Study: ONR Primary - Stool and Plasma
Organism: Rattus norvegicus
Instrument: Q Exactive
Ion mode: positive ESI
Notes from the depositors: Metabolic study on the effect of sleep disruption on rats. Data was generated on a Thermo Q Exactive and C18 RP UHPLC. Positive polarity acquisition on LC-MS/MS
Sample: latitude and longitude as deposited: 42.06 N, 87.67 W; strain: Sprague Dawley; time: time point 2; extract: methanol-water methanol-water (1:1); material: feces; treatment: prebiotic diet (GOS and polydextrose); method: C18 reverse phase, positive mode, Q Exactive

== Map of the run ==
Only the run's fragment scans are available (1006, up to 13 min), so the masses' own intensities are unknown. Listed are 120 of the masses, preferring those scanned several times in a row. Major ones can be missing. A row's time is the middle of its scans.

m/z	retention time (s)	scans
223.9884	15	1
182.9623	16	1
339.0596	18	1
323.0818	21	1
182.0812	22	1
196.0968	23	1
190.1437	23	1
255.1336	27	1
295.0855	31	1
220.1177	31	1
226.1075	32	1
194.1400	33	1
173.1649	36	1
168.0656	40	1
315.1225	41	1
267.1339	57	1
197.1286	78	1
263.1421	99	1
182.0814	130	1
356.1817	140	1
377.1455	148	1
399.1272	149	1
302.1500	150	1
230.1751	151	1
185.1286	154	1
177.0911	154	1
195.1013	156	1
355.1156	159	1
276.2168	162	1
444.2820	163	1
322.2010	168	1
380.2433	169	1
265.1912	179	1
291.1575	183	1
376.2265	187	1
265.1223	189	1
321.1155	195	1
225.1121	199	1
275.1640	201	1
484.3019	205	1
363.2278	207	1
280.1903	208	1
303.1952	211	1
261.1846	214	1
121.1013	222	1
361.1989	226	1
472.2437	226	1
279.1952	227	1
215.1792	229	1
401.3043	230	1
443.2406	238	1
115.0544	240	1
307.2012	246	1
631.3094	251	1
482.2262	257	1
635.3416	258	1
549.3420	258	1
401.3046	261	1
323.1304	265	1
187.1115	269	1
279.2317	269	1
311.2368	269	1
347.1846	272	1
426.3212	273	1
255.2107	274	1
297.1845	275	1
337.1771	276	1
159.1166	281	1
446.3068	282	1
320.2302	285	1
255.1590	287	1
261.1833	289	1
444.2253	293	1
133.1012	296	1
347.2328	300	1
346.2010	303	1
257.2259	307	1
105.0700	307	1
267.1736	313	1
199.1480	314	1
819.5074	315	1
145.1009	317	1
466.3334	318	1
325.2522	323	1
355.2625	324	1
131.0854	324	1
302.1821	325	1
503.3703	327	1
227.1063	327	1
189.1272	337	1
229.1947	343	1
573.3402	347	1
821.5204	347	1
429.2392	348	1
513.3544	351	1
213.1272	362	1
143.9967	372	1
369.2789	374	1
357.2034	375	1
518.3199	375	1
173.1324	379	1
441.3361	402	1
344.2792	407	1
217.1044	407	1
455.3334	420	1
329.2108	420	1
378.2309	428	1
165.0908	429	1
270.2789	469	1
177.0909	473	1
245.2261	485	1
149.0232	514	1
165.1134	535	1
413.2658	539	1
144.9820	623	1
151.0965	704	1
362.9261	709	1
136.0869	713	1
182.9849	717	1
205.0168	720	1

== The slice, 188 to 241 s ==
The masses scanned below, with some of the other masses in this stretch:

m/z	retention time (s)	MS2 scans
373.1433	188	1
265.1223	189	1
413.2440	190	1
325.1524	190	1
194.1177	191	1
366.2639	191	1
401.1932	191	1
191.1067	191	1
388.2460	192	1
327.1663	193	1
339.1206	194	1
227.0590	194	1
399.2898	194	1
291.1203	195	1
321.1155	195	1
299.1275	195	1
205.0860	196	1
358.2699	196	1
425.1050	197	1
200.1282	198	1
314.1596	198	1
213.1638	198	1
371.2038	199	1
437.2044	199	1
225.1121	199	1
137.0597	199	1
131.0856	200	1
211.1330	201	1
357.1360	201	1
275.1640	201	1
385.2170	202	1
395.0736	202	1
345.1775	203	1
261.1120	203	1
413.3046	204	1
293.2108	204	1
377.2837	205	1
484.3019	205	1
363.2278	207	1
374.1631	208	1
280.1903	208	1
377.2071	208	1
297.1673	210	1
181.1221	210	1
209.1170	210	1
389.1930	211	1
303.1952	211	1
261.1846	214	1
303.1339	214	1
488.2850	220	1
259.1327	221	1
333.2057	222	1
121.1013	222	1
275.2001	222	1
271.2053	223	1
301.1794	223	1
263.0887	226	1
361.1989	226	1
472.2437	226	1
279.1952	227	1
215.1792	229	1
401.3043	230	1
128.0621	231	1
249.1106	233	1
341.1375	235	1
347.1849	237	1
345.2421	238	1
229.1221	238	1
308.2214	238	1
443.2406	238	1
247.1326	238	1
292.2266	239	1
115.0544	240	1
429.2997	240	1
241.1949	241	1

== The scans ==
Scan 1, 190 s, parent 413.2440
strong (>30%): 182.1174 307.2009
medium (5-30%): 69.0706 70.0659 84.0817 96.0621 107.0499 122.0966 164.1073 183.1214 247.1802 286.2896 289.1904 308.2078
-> Best ion formula, uncertain: C24H33N2O4+. Confidence 0.79.
Fragment ions:
- m/z 69.0706 C5H9+
- m/z 70.0659 C4H8N+
- m/z 84.0817 C5H10N+
- m/z 107.0499 C7H7O+
- m/z 122.0966 C8H12N+
- m/z 164.1073 C10H14NO+
- m/z 182.1174 C10H16NO2+
- m/z 247.1802 C15H23N2O+

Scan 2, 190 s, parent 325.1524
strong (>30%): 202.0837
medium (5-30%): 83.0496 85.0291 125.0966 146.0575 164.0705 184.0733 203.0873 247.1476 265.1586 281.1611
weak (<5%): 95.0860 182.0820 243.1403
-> Best ion formula, uncertain: C17H22N2NaO3+. Confidence 0.74.
Fragment ions:
- m/z 83.0496 C5H7O+
- m/z 85.0291 C4H5O2+
- m/z 125.0966 C8H13O+
- m/z 146.0575 C7H9NNaO+
- m/z 164.0705 C9H10NO2+
- m/z 182.0820 C9H12NO3+
- m/z 202.0837 C10H13NNaO2+

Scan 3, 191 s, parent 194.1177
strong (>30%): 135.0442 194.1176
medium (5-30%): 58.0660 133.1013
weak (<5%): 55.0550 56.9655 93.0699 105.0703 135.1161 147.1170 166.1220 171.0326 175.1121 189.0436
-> Tentatively (4-carboxyphenyl)methyl-trimethylazanium, C[N+](C)(C)Cc1ccc(C(=O)O)cc1 (C11H16NO2, [M]+). Confidence 0.51.
Fragment ions:
- m/z 58.0660 C3H8N+
- m/z 105.0703 C8H9+
- m/z 133.1013 C10H13+
- m/z 135.0442 C8H7O2+
- m/z 135.1161 C10H15+
- m/z 166.1220 C10H16NO+
- m/z 194.1176 precursor
Ranked candidates for C11H16NO2 [M]+:
- (4-carboxyphenyl)methyl-trimethylazanium, C[N+](C)(C)Cc1ccc(C(=O)O)cc1 51%
- (3-carboxyphenyl)methyl-trimethylazanium, C[N+](C)(C)Cc1cccc(C(=O)O)c1 6%
- something else 43%

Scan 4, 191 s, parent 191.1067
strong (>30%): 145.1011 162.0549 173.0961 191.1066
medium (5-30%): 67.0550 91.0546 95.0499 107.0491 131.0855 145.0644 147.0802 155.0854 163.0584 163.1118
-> The ion is C12H15O2+. Confidence 1.00.
Fragment ions:
- m/z 67.0550 C5H7+
- m/z 91.0546 C7H7+
- m/z 95.0499 C6H7O+
- m/z 107.0491 C7H7O+
- m/z 131.0855 C10H11+
- m/z 145.0644 C10H9O+
- m/z 145.1011 C11H13+
- m/z 147.0802 C10H11O+
- m/z 155.0854 C12H11+
- m/z 163.1118 C11H15O+
- m/z 173.0961 C12H13O+
- m/z 191.1066 precursor
Ranked candidates:
- CCC=Cc1oc(O)c2c1CCC=C2 as [M+H]+ 9%
- O=C1CC2CCC(=O)C2CC=CCCO1 as [M+H-H2O]+ 5%
- O=C(O)CCCCCCC1=CC=CC1=O as [M+H-H2O]+ (in silico) 4%
- something else 82%

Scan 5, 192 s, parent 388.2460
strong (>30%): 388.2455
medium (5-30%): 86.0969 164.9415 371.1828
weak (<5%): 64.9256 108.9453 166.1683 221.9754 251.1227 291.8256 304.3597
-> Best ion formula, uncertain: C21H35NNaO4+. Another ion of the same compound would help confirm this.

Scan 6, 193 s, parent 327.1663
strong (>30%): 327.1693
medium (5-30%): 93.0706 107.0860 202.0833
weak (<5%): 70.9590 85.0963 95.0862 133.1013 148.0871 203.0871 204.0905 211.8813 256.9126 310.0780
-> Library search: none. Formula: undetermined. Fragments with one fitting formula: 148.0871 C8H10N3+, 133.1013 C10H13+, 107.0860 C8H11+.

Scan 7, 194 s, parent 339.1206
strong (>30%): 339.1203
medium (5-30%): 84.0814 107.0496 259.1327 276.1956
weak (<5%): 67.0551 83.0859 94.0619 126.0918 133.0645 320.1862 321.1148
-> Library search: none. Formula: undetermined. Fragments with one fitting formula: 126.0918 C7H12NO+, 107.0496 C7H7O+, 84.0814 C5H10N+, 83.0859 C6H11+. Often a marker: 84.0814 (lysine or pipecolate immonium); isomers are possible.

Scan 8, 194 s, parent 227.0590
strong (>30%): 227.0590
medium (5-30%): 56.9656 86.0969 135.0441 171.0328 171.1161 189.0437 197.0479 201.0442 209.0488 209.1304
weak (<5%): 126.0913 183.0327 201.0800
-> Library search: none. Formula: undetermined. Losses from the precursor: H2O to 209.0488, CH2O to 197.0479. Fragments with one fitting formula: 126.0913 C7H12NO+.

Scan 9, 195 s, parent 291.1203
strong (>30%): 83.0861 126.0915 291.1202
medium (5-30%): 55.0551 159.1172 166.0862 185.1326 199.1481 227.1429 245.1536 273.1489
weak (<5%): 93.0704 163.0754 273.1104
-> Best ion formula, uncertain: C14H20NaO5+. A better scan would help confirm this.

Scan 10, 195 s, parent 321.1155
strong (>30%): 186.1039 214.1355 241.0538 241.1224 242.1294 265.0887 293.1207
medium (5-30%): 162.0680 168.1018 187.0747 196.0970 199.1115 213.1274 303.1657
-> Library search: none. Formula: undetermined. Losses from the precursor: CO to 293.1207.

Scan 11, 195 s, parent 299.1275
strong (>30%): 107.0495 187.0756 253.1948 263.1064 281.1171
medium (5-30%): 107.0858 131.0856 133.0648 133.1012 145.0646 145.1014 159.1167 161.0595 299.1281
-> Tentatively Enterolactone, O=C1OCC(Cc2cccc(O)c2)C1Cc1cccc(O)c1 (C18H18O4, [M+H]+). Confidence 0.61.
Fragment ions:
- m/z 107.0495 C7H7O+
- m/z 107.0858 C8H11+
- m/z 131.0856 C10H11+
- m/z 133.0648 C9H9O+
- m/z 133.1012 C10H13+
- m/z 145.0646 C10H9O+
- m/z 145.1014 C11H13+
- m/z 159.1167 C12H15+
- m/z 161.0595 C10H9O2+
- m/z 187.0756 C12H11O2+
- m/z 263.1064 C18H15O2+
- m/z 281.1171 C18H17O3+
- m/z 299.1281 precursor
Ranked candidates for C18H18O4 [M+H]+:
- Enterolactone, O=C1OCC(Cc2cccc(O)c2)C1Cc1cccc(O)c1 61%
- 4,5-bis[(3-hydroxyphenyl)methyl]oxolan-3-one, O=C1COC(Cc2cccc(O)c2)C1Cc1cccc(O)c1 3%
- something else 36%

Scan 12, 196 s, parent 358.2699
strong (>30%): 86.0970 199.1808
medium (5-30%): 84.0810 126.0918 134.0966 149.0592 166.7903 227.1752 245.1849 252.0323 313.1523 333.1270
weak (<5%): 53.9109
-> C18H36N3O4+; most likely C18H35N3O4 as [M+H]+. No structure assigned. Confidence 0.95.
Fragment ions:
- m/z 84.0810 C5H10N+
- m/z 86.0970 C5H12N+
- m/z 126.0918 C7H12NO+
- m/z 134.0966 C9H12N+
- m/z 149.0592 C9H9O2+
- m/z 199.1808 C11H23N2O+
- m/z 227.1752 C12H23N2O2+
Ranked candidates for C18H35N3O4 [M+H]+:
- Leu-leu-leu, CC(C)CC(N)C(=O)NC(CC(C)C)C(=O)NC(CC(C)C)C(=O)O 15%
- Ile-Ile-Ile, CCC(C)C(N)C(=O)NC(C(=O)NC(C(=O)O)C(C)CC)C(C)CC 4%
- something else 81%

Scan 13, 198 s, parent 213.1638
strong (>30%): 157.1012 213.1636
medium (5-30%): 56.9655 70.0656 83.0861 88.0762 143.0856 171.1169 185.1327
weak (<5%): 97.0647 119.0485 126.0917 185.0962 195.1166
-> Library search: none. Formula: undetermined. Losses from the precursor: C2H4 to 185.1327, C3H6 to 171.1169, C4H8 to 157.1012. Fragments with one fitting formula: 171.1169 C13H15+, 157.1012 C12H13+, 143.0856 C11H11+.

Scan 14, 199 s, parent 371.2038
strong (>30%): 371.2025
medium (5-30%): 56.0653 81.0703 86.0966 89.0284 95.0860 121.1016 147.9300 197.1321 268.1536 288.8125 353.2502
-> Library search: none. Formula: undetermined. Fragments with one fitting formula: 121.1016 C9H13+, 95.0860 C7H11+, 86.0966 C5H12N+, 81.0703 C6H9+. Often a marker: 86.0966 (leucine or isoleucine immonium); isomers are possible.

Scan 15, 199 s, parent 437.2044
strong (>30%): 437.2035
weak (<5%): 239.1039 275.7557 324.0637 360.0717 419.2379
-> The ion is C23H30N2NaO5+. Another ion of the same compound would help confirm this.

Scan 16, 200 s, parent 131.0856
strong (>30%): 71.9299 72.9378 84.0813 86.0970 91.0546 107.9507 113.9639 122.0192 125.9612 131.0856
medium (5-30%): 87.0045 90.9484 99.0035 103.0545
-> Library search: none. Formula: undetermined. Losses from the precursor: C2H4 to 103.0545. Fragments with one fitting formula: 103.0545 C8H7+, 91.0546 C7H7+. Often a marker: 91.0546 (benzyl or tropylium); isomers are possible.

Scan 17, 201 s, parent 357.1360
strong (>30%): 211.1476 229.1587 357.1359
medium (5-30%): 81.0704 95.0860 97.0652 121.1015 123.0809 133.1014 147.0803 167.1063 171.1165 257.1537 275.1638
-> C17H25O6S+; most likely C17H24O6S as [M+H]+. No structure assigned. Confidence 0.71.
Fragment ions:
- m/z 81.0704 C6H9+
- m/z 95.0860 C7H11+
- m/z 97.0652 C6H9O+
- m/z 121.1015 C9H13+
- m/z 123.0809 C8H11O+
- m/z 133.1014 C10H13+
- m/z 147.0803 C10H11O+
- m/z 167.1063 C10H15O2+
- m/z 171.1165 C13H15+
- m/z 211.1476 C16H19+
- m/z 229.1587 C16H21O+
- m/z 257.1537 C17H21O2+
- m/z 275.1638 C17H23O3+
- m/z 357.1359 precursor

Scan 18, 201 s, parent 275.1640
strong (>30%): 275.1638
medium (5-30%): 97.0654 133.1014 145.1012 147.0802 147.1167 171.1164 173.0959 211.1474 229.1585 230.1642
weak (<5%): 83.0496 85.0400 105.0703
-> [M+H]+ of C17H22O3; a weak lead is CC12CCCC3(OC1=O)C2CC=C1CC(=O)CCC13C or something close to it. Confidence 0.50.
Fragment ions:
- m/z 83.0496 C5H7O+
- m/z 97.0654 C6H9O+
- m/z 105.0703 C8H9+
- m/z 133.1014 C10H13+
- m/z 145.1012 C11H13+
- m/z 147.0802 C10H11O+
- m/z 147.1167 C11H15+
- m/z 171.1164 C13H15+
- m/z 173.0959 C12H13O+
- m/z 229.1585 C16H21O+
- m/z 275.1638 precursor
Ranked candidates for C17H22O3 [M+H]+:
- CC12CCCC3(OC1=O)C2CC=C1CC(=O)CCC13C 10%
- CC1(C(=O)O)CCCC2(C)C3=CC(=O)CCC3=CCC12 7%
- CC12CCC(=O)C=C1CCC1C2=CCCC1(C)C(=O)O 6%
- CC1C(=O)CCC2(C)C1=CCC1(C(=O)O)CCCC=C21 5%
- something else 72%

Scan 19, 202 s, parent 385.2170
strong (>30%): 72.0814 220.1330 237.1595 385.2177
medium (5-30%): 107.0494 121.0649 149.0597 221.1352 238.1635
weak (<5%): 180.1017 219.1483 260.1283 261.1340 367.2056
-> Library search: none. Formula: undetermined. Fragments with one fitting formula: 121.0649 C8H9O+, 107.0494 C7H7O+.

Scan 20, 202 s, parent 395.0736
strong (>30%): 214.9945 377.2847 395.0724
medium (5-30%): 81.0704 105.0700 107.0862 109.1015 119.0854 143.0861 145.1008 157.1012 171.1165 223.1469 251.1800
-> Best ion formula, uncertain: C19H16NaO8+.

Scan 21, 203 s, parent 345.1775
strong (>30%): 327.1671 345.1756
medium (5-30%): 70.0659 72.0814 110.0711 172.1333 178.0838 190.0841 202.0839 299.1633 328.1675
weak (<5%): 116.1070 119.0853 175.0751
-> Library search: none. Formula candidates: C14H25N4O6+, score 0.24. Losses from the precursor: H2O to 327.1671. Fragments with one fitting formula: 172.1333 C9H18NO2+, 110.0711 C5H8N3+.

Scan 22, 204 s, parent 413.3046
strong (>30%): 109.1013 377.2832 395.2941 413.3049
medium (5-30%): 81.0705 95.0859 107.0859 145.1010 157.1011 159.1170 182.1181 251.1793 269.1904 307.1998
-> C27H41O3+; most likely C27H44O5 as [M+H-2H2O]+. No structure assigned. Confidence 0.76. Likely class: Steroids and steroid derivatives.
Fragment ions:
- m/z 81.0705 C6H9+
- m/z 95.0859 C7H11+
- m/z 107.0859 C8H11+
- m/z 109.1013 C8H13+
- m/z 145.1010 C11H13+
- m/z 157.1011 C12H13+
- m/z 159.1170 C12H15+
- m/z 251.1793 C19H23+
- m/z 269.1904 C19H25O+
- m/z 395.2941 C27H39O2+
- m/z 413.3049 precursor

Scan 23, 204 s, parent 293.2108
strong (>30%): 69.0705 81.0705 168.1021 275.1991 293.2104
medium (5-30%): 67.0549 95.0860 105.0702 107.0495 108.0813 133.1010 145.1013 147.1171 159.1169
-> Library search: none. Formula: undetermined. Fragments with one fitting formula: 159.1169 C12H15+, 147.1171 C11H15+, 145.1013 C11H13+, 133.1010 C10H13+, 107.0495 C7H7O+, 105.0702 C8H9+, 95.0860 C7H11+.

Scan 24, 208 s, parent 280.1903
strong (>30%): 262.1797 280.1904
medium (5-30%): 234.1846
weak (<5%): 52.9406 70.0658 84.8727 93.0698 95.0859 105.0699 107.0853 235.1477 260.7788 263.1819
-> C16H26NO3+; most likely C16H25NO3 as [M+H]+. No structure assigned. Confidence 0.82.
Fragment ions:
- m/z 70.0658 C4H8N+
- m/z 93.0698 C7H9+
- m/z 95.0859 C7H11+
- m/z 105.0699 C8H9+
- m/z 107.0853 C8H11+
- m/z 262.1797 C16H24NO2+
- m/z 280.1904 precursor
Ranked candidates for C16H25NO3 [M+H]+:
- CC1CC2(O)C(O)C(=O)C3CCCN4CCCC2C34C1 15%
- CC1CC(=O)C23CCCN4CCCC2(O)C4(O)CC3C1 13%
- CC1CC2CC34C(O)CCCN3CCCC2(O)C(=O)C14 10%
- CC(C)C1C2C(=O)OC1C1(O)N(C)CC3CCC2C31C 9%
- CC12CC34C5CCCN3CCCC4(O)C1CC5OC2O 7%
- something else 46%

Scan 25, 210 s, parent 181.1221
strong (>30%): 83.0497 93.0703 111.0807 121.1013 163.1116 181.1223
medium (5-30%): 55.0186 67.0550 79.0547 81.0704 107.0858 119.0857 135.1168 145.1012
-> Formula C11H16O2, ion [M+H]+. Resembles Dihydroactinidiolide (CC1(C)CCCC2(C)OC(=O)C=C12) but not peak for peak; possibly an isomer. Class: Organoheterocyclic compounds / Benzofurans.
Fragment ions:
- m/z 55.0186 C3H3O+
- m/z 67.0550 C5H7+
- m/z 79.0547 C6H7+
- m/z 81.0704 C6H9+
- m/z 93.0703 C7H9+
- m/z 107.0858 C8H11+
- m/z 111.0807 C7H11O+
- m/z 119.0857 C9H11+
- m/z 121.1013 C9H13+
- m/z 135.1168 C10H15+
- m/z 145.1012 C11H13+
- m/z 163.1116 C11H15O+
- m/z 181.1223 precursor

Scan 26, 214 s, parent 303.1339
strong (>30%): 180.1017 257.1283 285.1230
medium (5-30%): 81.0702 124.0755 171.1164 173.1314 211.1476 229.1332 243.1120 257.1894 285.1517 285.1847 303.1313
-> C16H19N2O4+; most likely C16H18N2O4 as [M+H]+. No structure assigned. Confidence 0.85.
Fragment ions:
- m/z 81.0702 C6H9+
- m/z 124.0755 C7H10NO+
- m/z 171.1164 C13H15+
- m/z 180.1017 C10H14NO2+
- m/z 229.1332 C14H17N2O+
- m/z 257.1283 C15H17N2O2+
- m/z 285.1230 C16H17N2O3+
- m/z 303.1313 precursor

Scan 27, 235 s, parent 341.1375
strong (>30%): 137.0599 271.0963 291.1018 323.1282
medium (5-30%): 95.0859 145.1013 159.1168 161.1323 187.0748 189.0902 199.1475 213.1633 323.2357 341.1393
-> Likely pinoresinol, COc1cc(C2OCC3C(c4ccc(O)c(OC)c4)OCC23)ccc1O or a close isomer (C20H22O6, [M+H-H2O]+). A better scan would help confirm this. Confidence 0.74.
Fragment ions:
- m/z 95.0859 C7H11+
- m/z 137.0599 C8H9O2+
- m/z 145.1013 C11H13+
- m/z 159.1168 C12H15+
- m/z 161.1323 C12H17+
- m/z 187.0748 C12H11O2+
- m/z 271.0963 C16H15O4+
- m/z 291.1018 C19H15O3+
- m/z 323.1282 C20H19O4+
- m/z 341.1393 precursor
Ranked candidates for C20H22O6 [M+H-H2O]+:
- pinoresinol, COc1cc(C2OCC3C(c4ccc(O)c(OC)c4)OCC23)ccc1O 43%
- COc1cc(C2c3cc(O)c(OC)cc3CC3C(O)OCC23)ccc1O 4%
- something else 53%

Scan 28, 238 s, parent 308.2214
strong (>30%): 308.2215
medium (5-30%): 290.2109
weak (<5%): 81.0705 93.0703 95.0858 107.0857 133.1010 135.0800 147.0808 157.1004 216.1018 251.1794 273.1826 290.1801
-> The ion is C18H30NO3+. Confidence 0.95.
Fragment ions:
- m/z 81.0705 C6H9+
- m/z 93.0703 C7H9+
- m/z 95.0858 C7H11+
- m/z 107.0857 C8H11+
- m/z 133.1010 C10H13+
- m/z 135.0800 C9H11O+
- m/z 147.0808 C10H11O+
- m/z 157.1004 C12H13+
- m/z 290.2109 C18H28NO2+
- m/z 308.2215 precursor

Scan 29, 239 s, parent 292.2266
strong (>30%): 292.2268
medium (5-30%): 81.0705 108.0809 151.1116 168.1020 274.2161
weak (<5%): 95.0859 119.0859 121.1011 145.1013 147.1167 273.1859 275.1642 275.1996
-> The ion is C18H30NO2+. Confidence 0.97.
Fragment ions:
- m/z 81.0705 C6H9+
- m/z 95.0859 C7H11+
- m/z 108.0809 C7H10N+
- m/z 119.0859 C9H11+
- m/z 121.1011 C9H13+
- m/z 145.1013 C11H13+
- m/z 147.1167 C11H15+
- m/z 151.1116 C10H15O+
- m/z 168.1020 C9H14NO2+
- m/z 274.2161 C18H28NO+
- m/z 292.2268 precursor

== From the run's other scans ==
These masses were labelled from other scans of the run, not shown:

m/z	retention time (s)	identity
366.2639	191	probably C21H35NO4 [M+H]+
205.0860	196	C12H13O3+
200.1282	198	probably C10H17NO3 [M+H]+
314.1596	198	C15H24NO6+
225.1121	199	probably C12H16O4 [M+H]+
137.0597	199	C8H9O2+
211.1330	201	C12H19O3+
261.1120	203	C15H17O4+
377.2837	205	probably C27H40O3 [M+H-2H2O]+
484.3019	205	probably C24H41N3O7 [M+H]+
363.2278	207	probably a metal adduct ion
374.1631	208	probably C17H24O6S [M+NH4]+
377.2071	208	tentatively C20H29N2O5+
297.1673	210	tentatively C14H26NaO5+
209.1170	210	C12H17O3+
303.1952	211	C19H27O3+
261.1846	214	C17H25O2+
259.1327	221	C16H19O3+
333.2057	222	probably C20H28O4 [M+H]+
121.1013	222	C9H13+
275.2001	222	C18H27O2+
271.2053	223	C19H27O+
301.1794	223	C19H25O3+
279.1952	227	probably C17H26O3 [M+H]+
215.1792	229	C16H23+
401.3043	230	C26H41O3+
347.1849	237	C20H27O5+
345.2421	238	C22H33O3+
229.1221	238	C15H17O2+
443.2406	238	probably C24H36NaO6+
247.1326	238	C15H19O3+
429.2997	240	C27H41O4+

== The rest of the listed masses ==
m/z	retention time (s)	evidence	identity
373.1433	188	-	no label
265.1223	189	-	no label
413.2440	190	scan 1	tentatively C24H33N2O4+
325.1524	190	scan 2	tentatively C17H22N2NaO3+
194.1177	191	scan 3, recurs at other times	tentatively (4-carboxyphenyl)methyl-trimethylazanium, C11H16NO2 [M]+, usually a lab contaminant (perhaps background, or a peak's tail)
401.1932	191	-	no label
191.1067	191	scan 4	C12H15O2+
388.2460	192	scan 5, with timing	probably [M+Na]+ of the molecule that gives 366.2639 (C21H35NO4)
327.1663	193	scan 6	no label
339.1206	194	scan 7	no label
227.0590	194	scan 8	no label
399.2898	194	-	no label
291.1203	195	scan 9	tentatively C14H20NaO5+
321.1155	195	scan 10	no label
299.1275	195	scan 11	tentatively Enterolactone, C18H18O4 [M+H]+
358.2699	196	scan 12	probably C18H35N3O4 [M+H]+
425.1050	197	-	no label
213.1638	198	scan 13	no label
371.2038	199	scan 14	no label
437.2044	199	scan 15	probably C23H30N2NaO5+
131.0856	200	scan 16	no label
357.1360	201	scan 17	probably C17H24O6S [M+H]+
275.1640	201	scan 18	tentatively CC12CCCC3(OC1=O)C2CC=C1CC(=O)CCC13C or an isomer, C17H22O3 [M+H]+
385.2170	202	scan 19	no label
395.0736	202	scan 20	tentatively C19H16NaO8+
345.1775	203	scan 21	no label
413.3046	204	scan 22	probably C27H44O5 [M+H-2H2O]+
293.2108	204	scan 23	no label
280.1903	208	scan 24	probably C16H25NO3 [M+H]+
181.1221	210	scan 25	tentatively Dihydroactinidiolide or an isomer, C11H16O2 [M+H]+
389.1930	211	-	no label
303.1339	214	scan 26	probably C16H18N2O4 [M+H]+
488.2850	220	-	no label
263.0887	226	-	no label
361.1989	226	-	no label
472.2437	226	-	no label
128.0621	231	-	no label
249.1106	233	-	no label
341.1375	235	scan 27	likely pinoresinol or an isomer, C20H22O6 [M+H-H2O]+
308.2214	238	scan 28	C18H30NO3+
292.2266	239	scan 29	C18H30NO2+
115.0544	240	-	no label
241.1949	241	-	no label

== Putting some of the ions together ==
- At 191 s, 2 masses probably come from one molecule, C21H35NO4: 366.2639 [M+H]+ and 388.2460 [M+Na]+.